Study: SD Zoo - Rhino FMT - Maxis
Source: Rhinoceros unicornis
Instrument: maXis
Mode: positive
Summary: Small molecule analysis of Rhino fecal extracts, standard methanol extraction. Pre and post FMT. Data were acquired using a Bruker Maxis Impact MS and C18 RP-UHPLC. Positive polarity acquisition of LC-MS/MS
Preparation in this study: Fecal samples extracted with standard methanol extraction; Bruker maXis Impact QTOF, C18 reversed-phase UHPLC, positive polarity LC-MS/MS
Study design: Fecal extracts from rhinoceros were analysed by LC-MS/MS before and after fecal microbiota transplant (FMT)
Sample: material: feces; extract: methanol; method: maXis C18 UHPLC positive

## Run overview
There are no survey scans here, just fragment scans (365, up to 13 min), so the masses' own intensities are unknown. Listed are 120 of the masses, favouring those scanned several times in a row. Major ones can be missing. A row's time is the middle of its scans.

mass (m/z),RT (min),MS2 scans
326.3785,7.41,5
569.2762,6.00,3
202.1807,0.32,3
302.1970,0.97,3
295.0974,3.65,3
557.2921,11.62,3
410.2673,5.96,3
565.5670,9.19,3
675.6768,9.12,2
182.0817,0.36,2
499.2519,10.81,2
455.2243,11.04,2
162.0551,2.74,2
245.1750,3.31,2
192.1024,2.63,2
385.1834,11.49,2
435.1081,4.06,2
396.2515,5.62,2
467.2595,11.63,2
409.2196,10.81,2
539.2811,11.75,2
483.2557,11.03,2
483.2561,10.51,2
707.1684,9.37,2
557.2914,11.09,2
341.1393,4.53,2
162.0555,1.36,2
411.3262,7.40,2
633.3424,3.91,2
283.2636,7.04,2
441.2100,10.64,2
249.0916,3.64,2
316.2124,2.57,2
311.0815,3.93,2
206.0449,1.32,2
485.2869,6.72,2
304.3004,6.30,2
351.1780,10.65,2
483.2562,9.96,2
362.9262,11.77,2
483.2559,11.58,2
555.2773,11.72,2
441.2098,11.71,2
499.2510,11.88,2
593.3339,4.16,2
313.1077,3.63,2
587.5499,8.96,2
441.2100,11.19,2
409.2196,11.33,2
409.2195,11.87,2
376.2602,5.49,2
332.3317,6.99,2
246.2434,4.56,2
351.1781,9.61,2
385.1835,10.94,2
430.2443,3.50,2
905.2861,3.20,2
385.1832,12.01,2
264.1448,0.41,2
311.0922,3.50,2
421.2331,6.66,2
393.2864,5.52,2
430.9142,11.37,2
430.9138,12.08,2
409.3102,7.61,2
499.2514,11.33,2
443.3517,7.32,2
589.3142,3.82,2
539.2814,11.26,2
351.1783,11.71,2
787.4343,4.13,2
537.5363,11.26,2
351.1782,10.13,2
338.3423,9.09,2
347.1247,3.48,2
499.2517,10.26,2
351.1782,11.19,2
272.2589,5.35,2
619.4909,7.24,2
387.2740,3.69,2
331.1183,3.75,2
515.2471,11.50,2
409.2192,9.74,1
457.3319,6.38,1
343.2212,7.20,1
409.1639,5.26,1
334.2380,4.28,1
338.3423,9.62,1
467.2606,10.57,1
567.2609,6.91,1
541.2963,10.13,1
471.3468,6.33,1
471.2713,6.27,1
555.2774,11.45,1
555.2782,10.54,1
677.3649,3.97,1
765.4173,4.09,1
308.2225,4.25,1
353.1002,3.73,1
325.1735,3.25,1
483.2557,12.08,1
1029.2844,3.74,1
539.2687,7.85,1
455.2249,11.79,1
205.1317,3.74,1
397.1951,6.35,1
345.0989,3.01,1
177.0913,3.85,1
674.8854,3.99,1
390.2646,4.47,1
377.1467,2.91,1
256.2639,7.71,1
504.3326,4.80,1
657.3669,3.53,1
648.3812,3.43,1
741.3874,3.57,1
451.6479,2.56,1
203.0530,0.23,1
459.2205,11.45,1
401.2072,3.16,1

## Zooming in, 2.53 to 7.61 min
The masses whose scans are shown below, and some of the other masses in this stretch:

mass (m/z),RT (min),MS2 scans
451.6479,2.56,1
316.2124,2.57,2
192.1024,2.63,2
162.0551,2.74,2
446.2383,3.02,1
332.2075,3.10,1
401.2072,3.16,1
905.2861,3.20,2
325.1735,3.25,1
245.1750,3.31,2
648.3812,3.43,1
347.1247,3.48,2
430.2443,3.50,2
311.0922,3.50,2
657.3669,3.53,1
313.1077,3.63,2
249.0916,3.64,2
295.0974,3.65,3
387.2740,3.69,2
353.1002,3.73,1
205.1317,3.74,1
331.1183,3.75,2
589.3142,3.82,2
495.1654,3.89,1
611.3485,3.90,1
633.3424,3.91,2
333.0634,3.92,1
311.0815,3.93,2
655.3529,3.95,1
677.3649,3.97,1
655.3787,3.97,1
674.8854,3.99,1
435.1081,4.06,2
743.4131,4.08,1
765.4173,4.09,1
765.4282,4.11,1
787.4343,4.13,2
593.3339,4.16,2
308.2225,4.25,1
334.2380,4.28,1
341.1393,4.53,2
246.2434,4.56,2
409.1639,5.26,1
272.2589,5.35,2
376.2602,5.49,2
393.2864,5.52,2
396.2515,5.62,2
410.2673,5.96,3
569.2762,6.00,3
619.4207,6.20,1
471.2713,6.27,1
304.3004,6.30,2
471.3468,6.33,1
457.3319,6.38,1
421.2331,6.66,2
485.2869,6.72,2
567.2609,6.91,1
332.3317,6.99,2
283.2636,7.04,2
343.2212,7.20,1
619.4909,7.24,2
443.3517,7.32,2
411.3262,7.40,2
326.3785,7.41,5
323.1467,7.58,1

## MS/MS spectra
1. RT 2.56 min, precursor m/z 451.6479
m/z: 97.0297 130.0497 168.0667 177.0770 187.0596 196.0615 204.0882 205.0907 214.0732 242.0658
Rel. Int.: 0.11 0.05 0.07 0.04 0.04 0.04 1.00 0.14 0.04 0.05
Fragments with one fitting formula: 168.0667 C8H10NO3+, 130.0497 C5H8NO3+, 97.0297 C5H5O2+. Formula: undetermined. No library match.

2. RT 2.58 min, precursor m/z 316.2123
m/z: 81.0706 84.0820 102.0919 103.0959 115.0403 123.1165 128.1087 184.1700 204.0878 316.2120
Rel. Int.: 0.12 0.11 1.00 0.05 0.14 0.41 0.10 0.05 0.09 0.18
Likely formula C16H29NO5 ([M+H]+, ion C16H30NO5+). Likely class: Fatty Acyls.
Ranked candidates for C16H29NO5 [M+H]+:
- COC(=O)CCC(=O)OCCN1C(C)(C)CC(O)CC1(C)C (11%)
- CC1(C)CC(OC(=O)CCCC(=O)O)CC(C)(C)N1CCO (in silico) (3%)
- COC(=O)CCC(=O)OC1CC(C)(C)N(CCO)C(C)(C)C1 (in silico) (3%)
- something else (83%)
Annotated peaks:
- m/z 81.0706 C6H9+
- m/z 84.0820 C5H10N+
- m/z 102.0919 C5H12NO+
- m/z 115.0403 C5H7O3+
- m/z 123.1165 C9H15+
- m/z 184.1700 C11H22NO+
- m/z 204.0878 C8H14NO5+
- m/z 316.2120 precursor

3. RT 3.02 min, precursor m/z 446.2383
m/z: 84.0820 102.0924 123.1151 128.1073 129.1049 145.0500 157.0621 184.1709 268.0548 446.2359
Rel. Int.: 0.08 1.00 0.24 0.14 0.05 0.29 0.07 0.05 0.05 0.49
Best ion formula, uncertain: C21H36NO9+.
Ranked candidates for C21H35NO9 [M+H]+:
- CC1(C)CC(OC(=O)CCC(=O)OCCOC(=O)CCC(=O)O)CC(C)(C)N1CCO (in silico) (21%)
- something else (79%)
Annotated peaks:
- m/z 84.0820 C5H10N+
- m/z 102.0924 C5H12NO+
- m/z 128.1073 C7H14NO+
- m/z 145.0500 C6H9O4+
- m/z 184.1709 C11H22NO+
- m/z 446.2359 precursor

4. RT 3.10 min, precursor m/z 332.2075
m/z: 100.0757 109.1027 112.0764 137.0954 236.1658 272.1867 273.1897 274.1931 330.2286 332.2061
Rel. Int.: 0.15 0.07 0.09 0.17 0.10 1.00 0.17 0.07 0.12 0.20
Neutral losses: C2H4O2 to 272.1867. Fragments with one fitting formula: 112.0764 C6H10NO+. Formula candidates: C16H30NO6+ 0.46. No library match.

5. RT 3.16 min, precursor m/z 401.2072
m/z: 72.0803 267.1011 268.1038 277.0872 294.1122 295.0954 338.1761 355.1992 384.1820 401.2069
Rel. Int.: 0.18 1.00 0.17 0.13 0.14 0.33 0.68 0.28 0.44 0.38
Best ion formula, uncertain: C22H29N2O5+.
Annotated peaks:
- m/z 72.0803 C4H10N+
- m/z 267.1011 C17H15O3+
- m/z 338.1761 C21H24NO3+ loss of CH5NO2
- m/z 384.1820 C22H26NO5+ loss of NH3
- m/z 401.2069 precursor

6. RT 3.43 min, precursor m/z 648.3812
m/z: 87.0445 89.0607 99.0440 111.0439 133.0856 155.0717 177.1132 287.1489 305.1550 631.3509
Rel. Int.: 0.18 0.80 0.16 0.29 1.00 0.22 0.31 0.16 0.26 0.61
Likely formula C28H54O15 ([M+NH4]+, ion C28H58NO15+).
Ranked candidates for C28H54O15 [M+NH4]+:
- OCCOCCOCCOCCOCCOCCOC1COC2C(OCCOCCOCCOCCOCCO)COC12 (in silico) (8%)
- O=C(O)CCCCC(=O)OCCOCCOCCOCCOCCOCCOCCOCCOCCOCCOCCO (5%)
- something else (87%)
Annotated peaks:
- m/z 87.0445 C4H7O2+
- m/z 89.0607 C4H9O2+
- m/z 99.0440 C5H7O2+
- m/z 111.0439 C6H7O2+
- m/z 133.0856 C6H13O3+
- m/z 155.0717 C8H11O3+
- m/z 177.1132 C8H17O4+
- m/z 287.1489 C14H23O6+
- m/z 305.1550 C21H21O2+

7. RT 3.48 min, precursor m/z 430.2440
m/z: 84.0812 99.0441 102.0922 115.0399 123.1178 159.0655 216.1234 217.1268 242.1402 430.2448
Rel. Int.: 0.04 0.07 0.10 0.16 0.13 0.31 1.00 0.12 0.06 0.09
[M+H]+ of C21H35NO8, probably COC(=O)CCC(=O)OCCN1C(C)(C)CC(OC(=O)CCC(=O)OC)CC1(C)C. Likely class: Carboxylic acids and derivatives.
Ranked candidates for C21H35NO8 [M+H]+:
- COC(=O)CCC(=O)OCCN1C(C)(C)CC(OC(=O)CCC(=O)OC)CC1(C)C (78%)
- something else (22%)
Annotated peaks:
- m/z 99.0441 C5H7O2+
- m/z 102.0922 C5H12NO+
- m/z 115.0399 C5H7O3+
- m/z 123.1178 C9H15+
- m/z 159.0655 C7H11O4+
- m/z 216.1234 C10H18NO4+
- m/z 242.1402 C12H20NO4+
- m/z 430.2448 precursor

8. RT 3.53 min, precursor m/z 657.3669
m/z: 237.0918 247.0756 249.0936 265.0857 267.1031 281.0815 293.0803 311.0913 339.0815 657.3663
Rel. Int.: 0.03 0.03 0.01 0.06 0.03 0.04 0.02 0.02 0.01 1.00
[M+Na]+ of C28H58O15; best candidate, uncertain: HO-PEG14-OH, OCCOCCOCCOCCOCCOCCOCCOCCOCCOCCOCCOCCOCCOCCO. This ion alone may not settle the call.
Annotated peaks:
- m/z 237.0918 C16H13O2+
- m/z 247.0756 C17H11O2+
- m/z 267.1031 C17H15O3+
- m/z 281.0815 C17H13O4+
- m/z 657.3663 precursor

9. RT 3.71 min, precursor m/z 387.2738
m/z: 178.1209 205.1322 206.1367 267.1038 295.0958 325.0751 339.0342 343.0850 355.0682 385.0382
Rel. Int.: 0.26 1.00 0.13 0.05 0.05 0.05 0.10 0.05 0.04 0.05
Best ion formula, uncertain: C20H36N4NaO2+. This scan alone may not settle the call.
Annotated peaks:
- m/z 178.1209 C9H17NNaO+
- m/z 205.1322 C10H18N2NaO+

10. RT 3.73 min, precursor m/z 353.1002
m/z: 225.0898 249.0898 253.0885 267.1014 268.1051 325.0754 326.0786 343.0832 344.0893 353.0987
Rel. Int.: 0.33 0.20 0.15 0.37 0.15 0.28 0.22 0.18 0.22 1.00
Best ion formula, uncertain: C18H18NaO6+. This scan alone may not settle the call.

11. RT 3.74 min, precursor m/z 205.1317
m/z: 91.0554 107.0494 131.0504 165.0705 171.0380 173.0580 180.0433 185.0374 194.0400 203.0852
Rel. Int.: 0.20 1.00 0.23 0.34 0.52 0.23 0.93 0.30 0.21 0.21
Formula: undetermined. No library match.

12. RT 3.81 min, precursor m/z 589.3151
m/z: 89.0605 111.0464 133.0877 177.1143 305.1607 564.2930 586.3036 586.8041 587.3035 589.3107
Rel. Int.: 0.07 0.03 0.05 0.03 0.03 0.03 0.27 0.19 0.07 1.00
Fragments with one fitting formula: 89.0605 C4H9O2+. Possible markers: 89.0605 (polyethylene glycol unit). Formula: undetermined. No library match.

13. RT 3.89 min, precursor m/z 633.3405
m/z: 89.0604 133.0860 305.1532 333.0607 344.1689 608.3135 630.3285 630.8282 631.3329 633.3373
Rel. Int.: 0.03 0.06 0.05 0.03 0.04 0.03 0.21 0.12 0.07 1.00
Fragments with one fitting formula: 89.0604 C4H9O2+. Formula: undetermined. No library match.

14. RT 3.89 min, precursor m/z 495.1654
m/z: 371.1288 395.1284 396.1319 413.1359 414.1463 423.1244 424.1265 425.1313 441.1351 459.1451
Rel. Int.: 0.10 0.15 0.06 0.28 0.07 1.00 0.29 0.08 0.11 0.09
Best ion formula, uncertain: C27H27O9+.
Annotated peaks:
- m/z 371.1288 C24H19O4+
- m/z 395.1284 C26H19O4+
- m/z 423.1244 C27H19O5+
- m/z 441.1351 C27H21O6+ loss of 3 H2O
- m/z 459.1451 C27H23O7+ loss of 2 H2O

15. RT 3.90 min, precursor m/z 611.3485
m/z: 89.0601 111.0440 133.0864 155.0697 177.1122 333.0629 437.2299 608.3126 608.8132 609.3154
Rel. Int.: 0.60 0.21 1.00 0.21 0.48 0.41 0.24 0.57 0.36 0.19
Fragments with one fitting formula: 89.0601 C4H9O2+. Possible markers: 89.0601 (polyethylene glycol unit). Formula: undetermined. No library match.

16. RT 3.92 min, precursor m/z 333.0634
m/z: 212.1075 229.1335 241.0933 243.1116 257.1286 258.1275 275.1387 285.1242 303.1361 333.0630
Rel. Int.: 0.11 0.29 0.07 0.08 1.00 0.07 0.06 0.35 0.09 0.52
The ion is C12H14N4NaO4S+. This ion alone may not settle the call. Some main peaks are unassigned, so the spectrum may be mixed.

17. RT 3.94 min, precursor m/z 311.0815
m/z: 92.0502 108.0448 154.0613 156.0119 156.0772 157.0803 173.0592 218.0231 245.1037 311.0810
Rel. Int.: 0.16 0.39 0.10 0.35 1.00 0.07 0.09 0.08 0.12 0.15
[M+H]+ of C12H14N4O4S, probably Sulfadimethoxine, COc1cc(NS(=O)(=O)c2ccc(N)cc2)nc(OC)n1. Likely class: Benzene and substituted derivatives.
Ranked candidates for C12H14N4O4S [M+H]+:
- Sulfadimethoxine, COc1cc(NS(=O)(=O)c2ccc(N)cc2)nc(OC)n1 (79%)
- sulphamoprine, COc1cc(OC)nc(NS(=O)(=O)c2ccc(N)cc2)n1 (9%)
- Sulfadoxine, COc1ncnc(NS(=O)(=O)c2ccc(N)cc2)c1OC (5%)
- something else (7%)
Annotated peaks:
- m/z 92.0502 C6H6N+
- m/z 108.0448 C6H6NO+
- m/z 154.0613 C6H8N3O2+
- m/z 156.0119 C6H6NO2S+
- m/z 156.0772 C6H10N3O2+
- m/z 218.0231 C6H8N3O4S+ loss of C6H7N
- m/z 245.1037 C12H13N4O2+ loss of H2O2S
- m/z 311.0810 precursor

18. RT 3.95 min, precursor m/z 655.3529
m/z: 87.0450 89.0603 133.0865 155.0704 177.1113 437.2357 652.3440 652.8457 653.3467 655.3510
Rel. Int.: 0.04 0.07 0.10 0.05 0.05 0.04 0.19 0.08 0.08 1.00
Fragments with one fitting formula: 89.0603 C4H9O2+, 87.0450 C4H7O2+. Possible markers: 89.0603 (polyethylene glycol unit). Formula: undetermined. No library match.

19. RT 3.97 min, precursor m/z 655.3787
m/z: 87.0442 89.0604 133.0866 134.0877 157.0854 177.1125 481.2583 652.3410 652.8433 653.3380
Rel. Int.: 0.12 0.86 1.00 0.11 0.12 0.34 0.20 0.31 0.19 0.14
Fragments with one fitting formula: 89.0604 C4H9O2+, 87.0442 C4H7O2+. Possible markers: 89.0604 (polyethylene glycol unit). Formula: undetermined. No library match.

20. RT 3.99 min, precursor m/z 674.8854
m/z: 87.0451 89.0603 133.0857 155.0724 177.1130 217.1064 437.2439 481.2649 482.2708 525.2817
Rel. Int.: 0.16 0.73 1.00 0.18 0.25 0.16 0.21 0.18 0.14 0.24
Fragments with one fitting formula: 89.0603 C4H9O2+, 87.0451 C4H7O2+. Possible markers: 89.0603 (polyethylene glycol unit). Formula: undetermined. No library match.

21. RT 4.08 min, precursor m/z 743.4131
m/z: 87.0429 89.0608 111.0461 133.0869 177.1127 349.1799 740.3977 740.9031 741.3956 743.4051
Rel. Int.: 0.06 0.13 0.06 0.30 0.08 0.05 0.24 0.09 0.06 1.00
Fragments with one fitting formula: 133.0869 C6H13O3+, 89.0608 C4H9O2+. Possible markers: 133.0869 (polyethylene glycol unit), 89.0608 (polyethylene glycol unit). Formula: undetermined. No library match.

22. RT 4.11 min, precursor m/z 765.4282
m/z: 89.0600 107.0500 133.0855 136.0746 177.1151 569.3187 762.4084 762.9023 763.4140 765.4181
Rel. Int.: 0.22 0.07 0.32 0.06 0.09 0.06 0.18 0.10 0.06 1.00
Best ion formula, uncertain: C37H65O16+.
Annotated peaks:
- m/z 89.0600 C4H9O2+
- m/z 107.0500 C7H7O+
- m/z 133.0855 C6H13O3+
- m/z 569.3187 C26H49O13+

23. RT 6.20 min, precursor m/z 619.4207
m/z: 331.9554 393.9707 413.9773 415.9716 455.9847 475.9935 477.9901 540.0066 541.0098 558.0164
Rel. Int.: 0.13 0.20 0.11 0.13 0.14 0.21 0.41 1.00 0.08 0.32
Best ion formula, uncertain: C36H59O8+. This ion alone may not settle the call. Some main peaks are unassigned, so the spectrum may be mixed.

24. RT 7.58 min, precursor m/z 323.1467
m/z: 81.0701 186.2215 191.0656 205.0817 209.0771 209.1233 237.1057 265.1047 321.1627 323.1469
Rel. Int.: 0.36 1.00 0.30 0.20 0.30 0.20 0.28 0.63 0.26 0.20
Best ion formula, uncertain: C15H24NaO6+. This spectrum alone may not be enough to confirm it. Some main peaks are unassigned, so the spectrum may be mixed.

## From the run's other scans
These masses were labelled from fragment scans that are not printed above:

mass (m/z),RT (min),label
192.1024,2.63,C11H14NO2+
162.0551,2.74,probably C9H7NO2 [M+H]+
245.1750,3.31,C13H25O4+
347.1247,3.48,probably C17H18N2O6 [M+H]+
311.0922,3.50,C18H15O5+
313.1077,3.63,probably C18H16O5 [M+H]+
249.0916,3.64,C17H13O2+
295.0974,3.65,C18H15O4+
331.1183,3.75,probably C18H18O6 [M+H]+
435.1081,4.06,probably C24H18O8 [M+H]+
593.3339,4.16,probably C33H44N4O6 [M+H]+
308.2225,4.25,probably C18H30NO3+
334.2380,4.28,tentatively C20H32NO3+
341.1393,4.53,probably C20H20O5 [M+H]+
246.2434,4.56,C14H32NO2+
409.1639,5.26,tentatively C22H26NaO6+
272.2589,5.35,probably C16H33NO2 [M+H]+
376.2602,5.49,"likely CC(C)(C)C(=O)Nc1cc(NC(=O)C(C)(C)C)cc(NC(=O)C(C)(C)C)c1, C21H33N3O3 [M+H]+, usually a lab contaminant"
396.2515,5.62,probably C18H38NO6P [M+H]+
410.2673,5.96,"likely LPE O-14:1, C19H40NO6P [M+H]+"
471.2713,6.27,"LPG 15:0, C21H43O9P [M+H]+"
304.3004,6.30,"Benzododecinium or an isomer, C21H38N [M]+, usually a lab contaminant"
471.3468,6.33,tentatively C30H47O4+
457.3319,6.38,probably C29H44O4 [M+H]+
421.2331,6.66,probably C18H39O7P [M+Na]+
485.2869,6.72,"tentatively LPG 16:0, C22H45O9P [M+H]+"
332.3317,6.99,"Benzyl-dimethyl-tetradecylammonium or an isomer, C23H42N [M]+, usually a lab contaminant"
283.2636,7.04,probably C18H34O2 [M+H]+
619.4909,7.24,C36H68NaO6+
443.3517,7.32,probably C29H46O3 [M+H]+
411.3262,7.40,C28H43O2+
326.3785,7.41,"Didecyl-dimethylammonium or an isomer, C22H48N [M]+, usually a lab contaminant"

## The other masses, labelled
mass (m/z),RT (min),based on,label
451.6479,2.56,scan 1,unknown
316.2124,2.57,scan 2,probably C16H29NO5 [M+H]+
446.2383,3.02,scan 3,tentatively C21H36NO9+
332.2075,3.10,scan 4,unknown
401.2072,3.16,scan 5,tentatively C22H29N2O5+
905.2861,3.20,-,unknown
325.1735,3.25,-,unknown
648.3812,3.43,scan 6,probably C28H54O15 [M+NH4]+
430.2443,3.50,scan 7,"likely COC(=O)CCC(=O)OCCN1C(C)(C)CC(OC(=O)CCC(=O)OC)CC1(C)C, C21H35NO8 [M+H]+, usually a lab contaminant"
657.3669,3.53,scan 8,"tentatively HO-PEG14-OH, C28H58O15 [M+Na]+, usually a lab contaminant"
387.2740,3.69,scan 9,tentatively C20H36N4NaO2+
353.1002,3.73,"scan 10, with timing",probably [M+Na]+ of the molecule that gives 331.1183 (C18H18O6)
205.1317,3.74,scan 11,unknown
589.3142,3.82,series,"probably a PEG-type polymer or detergent, in a series with steps of C2H4O"
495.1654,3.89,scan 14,tentatively C27H27O9+
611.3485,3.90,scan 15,unknown
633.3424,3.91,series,"probably a PEG-type polymer or detergent, in a series with steps of C2H4O"
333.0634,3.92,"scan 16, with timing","probably [M+Na]+ of the molecule that gives 311.0815 (likely Sulfadimethoxine), often an added standard"
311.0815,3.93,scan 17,"likely Sulfadimethoxine, C12H14N4O4S [M+H]+, often an added standard"
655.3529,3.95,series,"probably a PEG-type polymer or detergent, in a series with steps of C2H4O"
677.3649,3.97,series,"probably a PEG-type polymer or detergent, in a series with steps of C2H4O"
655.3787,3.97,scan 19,unknown
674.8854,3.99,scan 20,unknown
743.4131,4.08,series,"probably a PEG-type polymer or detergent, in a series with steps of C2H4O"
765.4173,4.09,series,"probably a PEG-type polymer or detergent, in a series with steps of C2H4O"
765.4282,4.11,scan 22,tentatively C37H65O16+
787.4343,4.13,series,"probably a PEG-type polymer or detergent, in a series with steps of C2H4O"
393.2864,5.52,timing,"probably [M+NH4]+ of the molecule that gives 376.2602 (C21H33N3O3), usually a lab contaminant"
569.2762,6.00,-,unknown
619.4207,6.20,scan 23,tentatively C36H59O8+ (the spectrum may be mixed)
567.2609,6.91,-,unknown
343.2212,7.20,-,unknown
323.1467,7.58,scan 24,tentatively C15H24NaO6+ (the spectrum may be mixed)

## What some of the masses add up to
- At 3.75 min, 2 masses probably come from one molecule, C18H18O6: 331.1183 [M+H]+ and 353.1002 [M+Na]+.
- At 3.93 min, 2 masses probably come from one molecule, likely Sulfadimethoxine (C12H14N4O4S), often an added standard: 311.0815 [M+H]+ and 333.0634 [M+Na]+.
- At 5.49 min, 2 masses probably come from one molecule, likely CC(C)(C)C(=O)Nc1cc(NC(=O)C(C)(C)C)cc(NC(=O)C(C)(C)C)c1 (C21H33N3O3), usually a lab contaminant: 376.2602 [M+H]+ and 393.2864 [M+NH4]+.